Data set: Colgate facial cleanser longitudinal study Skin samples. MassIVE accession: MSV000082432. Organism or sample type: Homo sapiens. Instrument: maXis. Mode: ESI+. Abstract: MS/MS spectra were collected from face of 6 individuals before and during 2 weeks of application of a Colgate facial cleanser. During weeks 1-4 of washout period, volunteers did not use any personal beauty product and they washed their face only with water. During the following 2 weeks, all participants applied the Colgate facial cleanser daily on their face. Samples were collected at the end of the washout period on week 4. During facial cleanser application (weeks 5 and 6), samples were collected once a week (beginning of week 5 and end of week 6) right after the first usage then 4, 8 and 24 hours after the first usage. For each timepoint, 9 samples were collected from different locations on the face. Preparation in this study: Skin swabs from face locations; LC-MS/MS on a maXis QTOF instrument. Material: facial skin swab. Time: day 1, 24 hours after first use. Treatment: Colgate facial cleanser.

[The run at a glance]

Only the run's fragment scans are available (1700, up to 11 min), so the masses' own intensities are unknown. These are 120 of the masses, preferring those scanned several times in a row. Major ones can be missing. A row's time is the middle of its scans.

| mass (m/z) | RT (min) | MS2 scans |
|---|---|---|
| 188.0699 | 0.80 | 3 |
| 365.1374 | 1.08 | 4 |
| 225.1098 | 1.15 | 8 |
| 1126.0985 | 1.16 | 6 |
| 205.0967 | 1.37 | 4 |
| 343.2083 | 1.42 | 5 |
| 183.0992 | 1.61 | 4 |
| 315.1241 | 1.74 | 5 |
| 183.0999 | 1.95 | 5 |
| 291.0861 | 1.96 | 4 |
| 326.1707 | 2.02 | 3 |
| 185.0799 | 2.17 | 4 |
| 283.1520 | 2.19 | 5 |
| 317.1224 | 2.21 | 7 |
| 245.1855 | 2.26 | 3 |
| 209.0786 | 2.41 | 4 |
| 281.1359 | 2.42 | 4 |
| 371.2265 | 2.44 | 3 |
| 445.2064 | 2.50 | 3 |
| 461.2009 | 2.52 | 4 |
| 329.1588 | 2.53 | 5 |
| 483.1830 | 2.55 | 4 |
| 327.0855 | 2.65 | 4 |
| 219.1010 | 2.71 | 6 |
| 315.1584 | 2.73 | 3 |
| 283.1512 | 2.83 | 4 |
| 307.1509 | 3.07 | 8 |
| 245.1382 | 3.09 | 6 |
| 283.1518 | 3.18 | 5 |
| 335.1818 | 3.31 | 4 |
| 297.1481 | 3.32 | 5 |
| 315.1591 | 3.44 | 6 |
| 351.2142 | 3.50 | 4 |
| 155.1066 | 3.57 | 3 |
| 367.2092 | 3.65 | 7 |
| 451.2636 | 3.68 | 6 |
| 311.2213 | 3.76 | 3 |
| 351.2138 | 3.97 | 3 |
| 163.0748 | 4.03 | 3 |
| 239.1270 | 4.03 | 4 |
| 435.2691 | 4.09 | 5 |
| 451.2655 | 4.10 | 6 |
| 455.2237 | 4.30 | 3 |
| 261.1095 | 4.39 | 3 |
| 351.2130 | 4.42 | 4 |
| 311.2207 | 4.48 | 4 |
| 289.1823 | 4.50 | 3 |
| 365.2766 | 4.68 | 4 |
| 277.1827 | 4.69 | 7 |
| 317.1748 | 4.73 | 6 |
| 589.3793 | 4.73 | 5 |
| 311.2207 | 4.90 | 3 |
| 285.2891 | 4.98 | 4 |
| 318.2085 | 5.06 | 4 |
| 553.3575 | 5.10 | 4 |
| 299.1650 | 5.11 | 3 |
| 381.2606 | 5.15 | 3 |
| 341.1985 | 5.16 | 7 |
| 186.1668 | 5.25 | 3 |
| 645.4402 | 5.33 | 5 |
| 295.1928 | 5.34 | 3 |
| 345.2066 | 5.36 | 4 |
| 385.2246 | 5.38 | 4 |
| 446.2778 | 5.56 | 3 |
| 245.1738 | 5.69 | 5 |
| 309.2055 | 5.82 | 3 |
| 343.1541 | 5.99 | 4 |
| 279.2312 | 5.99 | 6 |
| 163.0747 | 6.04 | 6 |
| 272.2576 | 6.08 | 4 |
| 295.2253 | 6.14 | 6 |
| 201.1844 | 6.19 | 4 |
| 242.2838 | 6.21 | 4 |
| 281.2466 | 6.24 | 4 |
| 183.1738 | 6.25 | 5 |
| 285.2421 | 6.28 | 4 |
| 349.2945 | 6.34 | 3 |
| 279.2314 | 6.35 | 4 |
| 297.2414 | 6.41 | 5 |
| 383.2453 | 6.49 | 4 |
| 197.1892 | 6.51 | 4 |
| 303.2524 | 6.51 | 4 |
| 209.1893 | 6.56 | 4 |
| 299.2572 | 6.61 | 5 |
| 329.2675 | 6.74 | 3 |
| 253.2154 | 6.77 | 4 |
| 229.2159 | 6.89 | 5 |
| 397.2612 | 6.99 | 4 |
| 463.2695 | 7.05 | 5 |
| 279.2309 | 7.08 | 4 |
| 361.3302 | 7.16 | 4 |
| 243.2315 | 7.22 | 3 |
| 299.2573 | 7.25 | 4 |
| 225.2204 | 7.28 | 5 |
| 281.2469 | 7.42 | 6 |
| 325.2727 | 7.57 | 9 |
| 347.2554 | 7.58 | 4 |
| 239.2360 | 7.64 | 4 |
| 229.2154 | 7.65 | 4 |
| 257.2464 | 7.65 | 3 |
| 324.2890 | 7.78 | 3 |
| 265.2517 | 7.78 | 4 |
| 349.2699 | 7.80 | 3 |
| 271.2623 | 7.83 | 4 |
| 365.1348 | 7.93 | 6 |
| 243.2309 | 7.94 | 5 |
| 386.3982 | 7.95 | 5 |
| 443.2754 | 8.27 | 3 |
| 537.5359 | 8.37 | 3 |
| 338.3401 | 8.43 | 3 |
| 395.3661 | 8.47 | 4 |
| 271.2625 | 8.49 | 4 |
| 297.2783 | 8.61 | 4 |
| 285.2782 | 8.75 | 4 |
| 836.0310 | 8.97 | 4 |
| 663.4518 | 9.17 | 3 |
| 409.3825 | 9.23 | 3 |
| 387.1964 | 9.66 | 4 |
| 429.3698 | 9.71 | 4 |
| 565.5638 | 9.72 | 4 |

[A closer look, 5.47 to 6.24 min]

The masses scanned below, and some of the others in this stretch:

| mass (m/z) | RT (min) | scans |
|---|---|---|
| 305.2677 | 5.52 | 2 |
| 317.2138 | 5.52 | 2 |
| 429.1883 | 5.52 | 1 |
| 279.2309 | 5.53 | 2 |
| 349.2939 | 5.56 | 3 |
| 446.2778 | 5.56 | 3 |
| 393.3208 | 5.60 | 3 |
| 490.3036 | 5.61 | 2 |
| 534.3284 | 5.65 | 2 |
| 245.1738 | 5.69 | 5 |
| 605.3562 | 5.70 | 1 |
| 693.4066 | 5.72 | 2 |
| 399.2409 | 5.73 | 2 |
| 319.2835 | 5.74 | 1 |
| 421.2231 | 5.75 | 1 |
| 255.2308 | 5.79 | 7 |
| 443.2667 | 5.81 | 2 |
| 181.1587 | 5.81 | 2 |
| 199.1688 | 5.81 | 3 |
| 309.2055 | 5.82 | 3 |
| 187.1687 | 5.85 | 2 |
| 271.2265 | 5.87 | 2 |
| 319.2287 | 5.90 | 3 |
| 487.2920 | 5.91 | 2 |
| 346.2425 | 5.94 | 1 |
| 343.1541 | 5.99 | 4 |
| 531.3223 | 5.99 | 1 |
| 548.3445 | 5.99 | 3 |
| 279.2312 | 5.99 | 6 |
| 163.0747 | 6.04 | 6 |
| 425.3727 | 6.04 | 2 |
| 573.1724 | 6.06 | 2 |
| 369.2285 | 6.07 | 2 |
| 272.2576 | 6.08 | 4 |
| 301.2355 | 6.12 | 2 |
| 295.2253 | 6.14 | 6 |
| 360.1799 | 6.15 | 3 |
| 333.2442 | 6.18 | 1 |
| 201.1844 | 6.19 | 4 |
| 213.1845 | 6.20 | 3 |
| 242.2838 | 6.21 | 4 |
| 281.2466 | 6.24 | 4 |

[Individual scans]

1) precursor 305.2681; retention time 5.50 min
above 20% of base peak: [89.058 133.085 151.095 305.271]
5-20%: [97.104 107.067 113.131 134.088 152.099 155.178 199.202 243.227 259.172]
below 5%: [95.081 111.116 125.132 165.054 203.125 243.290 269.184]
Likely formula C17H36O4 ([M+H]+, ion C17H37O4+). Likely class: Organooxygen compounds.
Ranked candidates for C17H36O4 [M+H]+:
2-[2-(2-undecoxyethoxy)ethoxy]ethanol, CCCCCCCCCCCOCCOCCOCCO: 0.58
not listed: 0.42
Peaks:
305.271 precursor
155.178 C11H23+
151.095 C6H15O4+
113.131 C8H17+

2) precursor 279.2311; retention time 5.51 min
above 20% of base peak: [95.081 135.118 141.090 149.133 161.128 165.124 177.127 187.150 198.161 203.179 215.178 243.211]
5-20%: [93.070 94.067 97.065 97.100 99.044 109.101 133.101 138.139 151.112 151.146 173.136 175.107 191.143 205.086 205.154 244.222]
Ion formula C18H31O2+; adduct and structure open.
Ranked candidates for C18H30O2 [M+H]+:
CC12CCC3C4CCC(O)CC4CCC3C1CCC2O: 0.15
CC1CCC2C(C)(C)C3CC12CC1OC(C)(C)OC13C: 0.10
not listed: 0.75
Peaks:
243.211 C18H27+ (loss of 2 H2O)
215.178 C16H23+
203.179 C15H23+ (loss of C3H8O2)
191.143 C13H19O+ (loss of C5H12O)
177.127 C12H17O+
151.112 C10H15O+
149.133 C11H17+
141.090 C8H13O2+
133.101 C10H13+
109.101 C8H13+
99.044 C5H7O2+
97.065 C6H9O+
93.070 C7H9+

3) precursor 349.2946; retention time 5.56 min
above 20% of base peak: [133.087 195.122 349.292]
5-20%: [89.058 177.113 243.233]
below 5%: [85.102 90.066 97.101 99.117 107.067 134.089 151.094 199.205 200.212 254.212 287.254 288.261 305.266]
Likely formula C19H40O5 ([M+H]+, ion C19H41O5+). Likely class: Organooxygen compounds.
Ranked candidates for C19H40O5 [M+H]+:
2-[2-[2-(2-undecoxyethoxy)ethoxy]ethoxy]ethanol, CCCCCCCCCCCOCCOCCOCCOCCO: 0.07
2-[2-[2-(2-undecan-2-yloxyethoxy)ethoxy]ethoxy]ethanol, CCCCCCCCCC(C)OCCOCCOCCOCCO: 0.06
not listed: 0.87
Peaks:
349.292 precursor
243.233 C15H31O2+
199.205 C13H27O+
195.122 C8H19O5+
99.117 C7H15+
97.101 C7H13+

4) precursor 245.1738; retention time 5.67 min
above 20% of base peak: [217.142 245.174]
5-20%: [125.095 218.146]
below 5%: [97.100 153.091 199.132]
Tentative: Diethyl azelate (C13H24O4, [M+H]+), CCOC(=O)CCCCCCCC(=O)OCC, or a close isomer. Compound class: Fatty Acyls.
Peaks:
245.174 precursor
217.142 C11H21O4+ (loss of C2H4)
199.132 C11H19O3+ (loss of C2H6O)

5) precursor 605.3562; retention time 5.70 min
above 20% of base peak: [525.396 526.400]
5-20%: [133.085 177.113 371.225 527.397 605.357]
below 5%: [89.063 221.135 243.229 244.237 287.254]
Likely formula C27H56O12S ([M+H]+, ion C27H57O12S+). Likely class: Organic sulfuric acids and derivatives.
Ranked candidates for C27H56O12S [M+H]+:
CCCCCCCCCCCOCCOCCOCCOCCOCCOCCOCCOCCOS(=O)(=O)O (in silico): 0.22
not listed: 0.78
Peaks:
605.357 precursor
525.396 C27H57O9+ (loss of SO3)
371.225 C16H35O9+
177.113 C8H17O4+
133.085 C6H13O3+

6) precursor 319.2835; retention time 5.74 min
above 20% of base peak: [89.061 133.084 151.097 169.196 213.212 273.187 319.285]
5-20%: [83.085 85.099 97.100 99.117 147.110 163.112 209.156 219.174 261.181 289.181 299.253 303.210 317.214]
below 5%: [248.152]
Likely formula C18H38O4 ([M+H]+, ion C18H39O4+).
Ranked candidates for C18H38O4 [M+H]+:
Triethylene Glycol Monododecyl Ether, CCCCCCCCCCCCOCCOCCOCCO: 0.18
not listed: 0.82
Peaks:
319.285 precursor
169.196 C12H25+
151.097 C6H15O4+
99.117 C7H15+
97.100 C7H13+
83.085 C6H11+

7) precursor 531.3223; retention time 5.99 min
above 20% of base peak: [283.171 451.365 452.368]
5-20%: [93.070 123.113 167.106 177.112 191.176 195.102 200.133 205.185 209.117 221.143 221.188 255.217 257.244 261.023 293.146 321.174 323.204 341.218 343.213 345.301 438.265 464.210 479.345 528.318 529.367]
Best ion formula, uncertain: C24H51O10S+. A better scan would help confirm this.
Ranked candidates for C24H50O10S [M+H]+:
CCCCCCCCCCCCOCCOCCOCCOCCOCCOCCOS(=O)(=O)O: 0.40
not listed: 0.60
Peaks:
451.365 C24H51O7+ (loss of SO3)
345.301 C20H41O4+
341.218 C15H33O8+
323.204 C15H31O7+
221.188 C15H25O+
209.117 C12H17O3+
195.102 C11H15O3+
177.112 C8H17O4+
167.106 C10H15O2+
93.070 C7H9+

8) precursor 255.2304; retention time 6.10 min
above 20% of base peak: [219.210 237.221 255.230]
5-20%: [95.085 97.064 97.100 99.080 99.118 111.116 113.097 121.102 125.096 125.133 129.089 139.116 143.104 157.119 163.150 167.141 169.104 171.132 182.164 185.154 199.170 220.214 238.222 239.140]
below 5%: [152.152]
Ion formula C16H31O2+; adduct and structure open.
Peaks:
255.230 precursor
237.221 C16H29O+ (loss of H2O)
219.210 C16H27+ (loss of 2 H2O)
199.170 C12H23O2+ (loss of C4H8)
185.154 C11H21O2+ (loss of C5H10)
125.133 C9H17+
125.096 C8H13O+
121.102 C9H13+
113.097 C7H13O+
111.116 C8H15+
99.118 C7H15+
99.080 C6H11O+
97.100 C7H13+
97.064 C6H9O+
95.085 C7H11+

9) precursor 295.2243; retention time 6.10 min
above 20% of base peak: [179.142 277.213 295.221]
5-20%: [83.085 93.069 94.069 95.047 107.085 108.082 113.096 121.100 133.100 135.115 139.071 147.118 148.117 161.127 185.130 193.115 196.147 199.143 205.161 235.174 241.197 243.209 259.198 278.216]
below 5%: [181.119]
Mass differences fit H2O to 277.213. Low-mass fragments fit 83.085 C6H11+.

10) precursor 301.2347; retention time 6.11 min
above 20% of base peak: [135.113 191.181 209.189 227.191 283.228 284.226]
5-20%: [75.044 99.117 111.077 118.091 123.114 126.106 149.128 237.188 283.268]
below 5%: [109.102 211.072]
A weak lead: MG 14:1, C17H32O4, [M+H]+.

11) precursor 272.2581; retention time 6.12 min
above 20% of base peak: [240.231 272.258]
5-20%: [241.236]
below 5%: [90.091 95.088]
Likely N-(3-methoxypropyl)dodecanamide, CCCCCCCCCCCC(=O)NCCCOC or a close isomer (C16H33NO2, [M+H]+). Likely class: Fatty Acyls.
Peaks:
272.258 precursor
240.231 C15H30NO+ (loss of CH4O)
90.091 C4H12NO+

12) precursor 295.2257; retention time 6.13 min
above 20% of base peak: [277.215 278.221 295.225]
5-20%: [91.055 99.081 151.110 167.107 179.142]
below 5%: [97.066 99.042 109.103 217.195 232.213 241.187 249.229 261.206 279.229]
Likely formula C18H30O3 ([M+H]+, ion C18H31O3+).
Peaks:
295.225 precursor
277.215 C18H29O2+ (loss of H2O)
179.142 C12H19O+
167.107 C10H15O2+
99.081 C6H11O+
91.055 C7H7+

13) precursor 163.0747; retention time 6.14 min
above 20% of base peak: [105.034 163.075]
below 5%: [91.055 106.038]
Ion formula C10H11O2+; adduct and structure open.
Ranked candidates:
Allyl benzoate, C=CCOC(=O)c1ccccc1 as [M+H]+: 0.38
Benzoylacetone, CC(=O)CC(=O)c1ccccc1 as [M+H]+: 0.11
3-hydroxypropyl benzoate, O=C(OCCCO)c1ccccc1 as [M+H-H2O]+: 0.06
not listed: 0.45
Peaks:
163.075 precursor
105.034 C7H5O+ (loss of C3H6O)

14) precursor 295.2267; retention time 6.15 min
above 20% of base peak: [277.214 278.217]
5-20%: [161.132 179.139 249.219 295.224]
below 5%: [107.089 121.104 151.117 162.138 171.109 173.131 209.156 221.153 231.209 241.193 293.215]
Likely formula C18H30O3 ([M+H]+, ion C18H31O3+).
Peaks:
295.224 precursor
277.214 C18H29O2+ (loss of H2O)
231.209 C17H27+ (loss of CH2O2 + H2O)
161.132 C12H17+

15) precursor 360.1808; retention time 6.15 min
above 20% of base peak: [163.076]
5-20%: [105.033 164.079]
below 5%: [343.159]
[M+NH4]+ of C20H22O5; a weak lead is Di(propylene glycol) dibenzoate, CC(COCC(C)OC(=O)c1ccccc1)OC(=O)c1ccccc1 or something close to it. A better scan would help confirm this.
Ranked candidates for C20H22O5 [M+NH4]+:
Di(propylene glycol) dibenzoate, CC(COCC(C)OC(=O)c1ccccc1)OC(=O)c1ccccc1: 0.26
2-(2-benzoyloxypropoxy)propyl benzoate, CC(COC(=O)c1ccccc1)OCC(C)OC(=O)c1ccccc1: 0.09
2-(1-benzoyloxypropan-2-yloxy)propyl benzoate, CC(COC(=O)c1ccccc1)OC(C)COC(=O)c1ccccc1: 0.08
3-(3-benzoyloxypropoxy)propyl benzoate, O=C(OCCCOCCCOC(=O)c1ccccc1)c1ccccc1: 0.06
not listed: 0.51
Peaks:
163.076 C10H11O2+
105.033 C7H5O+

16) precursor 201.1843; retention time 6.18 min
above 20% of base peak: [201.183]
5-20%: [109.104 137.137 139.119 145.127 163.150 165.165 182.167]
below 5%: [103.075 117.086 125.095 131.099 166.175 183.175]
Best ion formula, uncertain: C12H25O2+.

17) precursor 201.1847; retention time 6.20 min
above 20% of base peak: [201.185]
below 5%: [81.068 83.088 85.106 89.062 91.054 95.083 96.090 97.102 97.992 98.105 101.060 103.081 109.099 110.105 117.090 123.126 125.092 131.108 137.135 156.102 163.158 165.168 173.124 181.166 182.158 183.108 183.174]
Ion formula C12H25O2+; adduct and structure open.

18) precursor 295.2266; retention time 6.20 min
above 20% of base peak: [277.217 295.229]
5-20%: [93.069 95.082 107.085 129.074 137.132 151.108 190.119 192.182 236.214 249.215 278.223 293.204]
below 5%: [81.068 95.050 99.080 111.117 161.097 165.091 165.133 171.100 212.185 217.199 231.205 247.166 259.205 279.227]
Mass differences fit H2O to 277.217. Tentative formulas, best first: C18H31O3+, score 0.95. If right, neutral C18H30O3, [M+H]+. Assuming C18H31O3+: peaks explained: 277.217 C18H29O2+, 137.132 C10H17+, 107.085 C8H11+, 99.080 C6H11O+, 95.050 C6H7O+, 93.069 C7H9+. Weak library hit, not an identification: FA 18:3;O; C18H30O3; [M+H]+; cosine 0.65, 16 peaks.

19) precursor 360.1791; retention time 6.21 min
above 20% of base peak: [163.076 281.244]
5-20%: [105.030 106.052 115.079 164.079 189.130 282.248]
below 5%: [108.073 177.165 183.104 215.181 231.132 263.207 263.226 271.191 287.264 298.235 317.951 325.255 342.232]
Best ion formula, uncertain: C20H26NO5+.
Peaks:
163.076 C10H11O2+

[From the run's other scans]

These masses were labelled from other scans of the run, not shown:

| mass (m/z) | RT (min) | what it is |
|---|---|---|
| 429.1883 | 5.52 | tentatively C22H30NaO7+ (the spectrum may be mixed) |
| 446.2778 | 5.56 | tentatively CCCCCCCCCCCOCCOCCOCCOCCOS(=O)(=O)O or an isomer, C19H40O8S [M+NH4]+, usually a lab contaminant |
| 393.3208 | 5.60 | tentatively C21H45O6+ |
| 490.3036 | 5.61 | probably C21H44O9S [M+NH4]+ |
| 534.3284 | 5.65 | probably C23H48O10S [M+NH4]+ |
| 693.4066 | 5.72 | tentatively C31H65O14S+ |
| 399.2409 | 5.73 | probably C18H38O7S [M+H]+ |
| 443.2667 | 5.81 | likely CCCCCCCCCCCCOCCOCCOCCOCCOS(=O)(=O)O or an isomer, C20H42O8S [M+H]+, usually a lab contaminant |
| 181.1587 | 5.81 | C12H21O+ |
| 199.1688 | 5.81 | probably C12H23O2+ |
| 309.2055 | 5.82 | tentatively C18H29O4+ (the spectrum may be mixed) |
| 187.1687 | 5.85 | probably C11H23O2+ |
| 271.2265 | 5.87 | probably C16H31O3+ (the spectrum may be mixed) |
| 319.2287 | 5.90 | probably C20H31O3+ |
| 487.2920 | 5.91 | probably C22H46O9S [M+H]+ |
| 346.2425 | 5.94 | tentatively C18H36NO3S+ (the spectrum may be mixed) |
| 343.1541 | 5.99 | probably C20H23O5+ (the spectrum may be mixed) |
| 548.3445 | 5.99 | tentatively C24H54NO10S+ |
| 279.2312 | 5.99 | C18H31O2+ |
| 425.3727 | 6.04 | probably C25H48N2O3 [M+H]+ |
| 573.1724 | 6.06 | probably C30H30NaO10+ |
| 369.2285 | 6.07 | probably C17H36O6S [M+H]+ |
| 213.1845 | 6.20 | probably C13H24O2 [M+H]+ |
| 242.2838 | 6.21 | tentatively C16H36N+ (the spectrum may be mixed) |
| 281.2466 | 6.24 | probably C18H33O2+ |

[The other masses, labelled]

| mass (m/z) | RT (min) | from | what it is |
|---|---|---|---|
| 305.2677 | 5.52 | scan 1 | probably C17H36O4 [M+H]+ |
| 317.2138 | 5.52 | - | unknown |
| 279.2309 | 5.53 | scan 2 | C18H31O2+ |
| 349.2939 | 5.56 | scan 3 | probably C19H40O5 [M+H]+ |
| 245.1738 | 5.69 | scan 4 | tentatively Diethyl azelate or an isomer, C13H24O4 [M+H]+, usually a lab contaminant |
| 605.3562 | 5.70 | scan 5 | probably C27H56O12S [M+H]+, in a PEG-type series, so probably a contaminant |
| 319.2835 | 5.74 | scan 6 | probably C18H38O4 [M+H]+ |
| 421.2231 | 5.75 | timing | probably [M+Na]+ of the molecule that gives 399.2409 (C18H38O7S) |
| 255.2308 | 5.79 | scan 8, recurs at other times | C16H31O2+ (perhaps background, or a peak's tail) |
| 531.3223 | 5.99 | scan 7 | tentatively C24H51O10S+ |
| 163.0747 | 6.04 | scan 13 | C10H11O2+ |
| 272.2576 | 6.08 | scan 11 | likely N-(3-methoxypropyl)dodecanamide or an isomer, C16H33NO2 [M+H]+ |
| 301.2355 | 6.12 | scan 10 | tentatively MG 14:1, C17H32O4 [M+H]+ |
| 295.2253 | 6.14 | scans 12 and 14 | probably C18H30O3 [M+H]+ |
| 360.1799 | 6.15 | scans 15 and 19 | tentatively Di(propylene glycol) dibenzoate or an isomer, C20H22O5 [M+NH4]+, usually a lab contaminant |
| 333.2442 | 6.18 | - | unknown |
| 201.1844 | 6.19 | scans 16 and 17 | tentatively C12H25O2+ |

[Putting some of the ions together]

- At 5.73 min, 2 masses probably come from one molecule, C18H38O7S: 399.2409 [M+H]+ and 421.2231 [M+Na]+.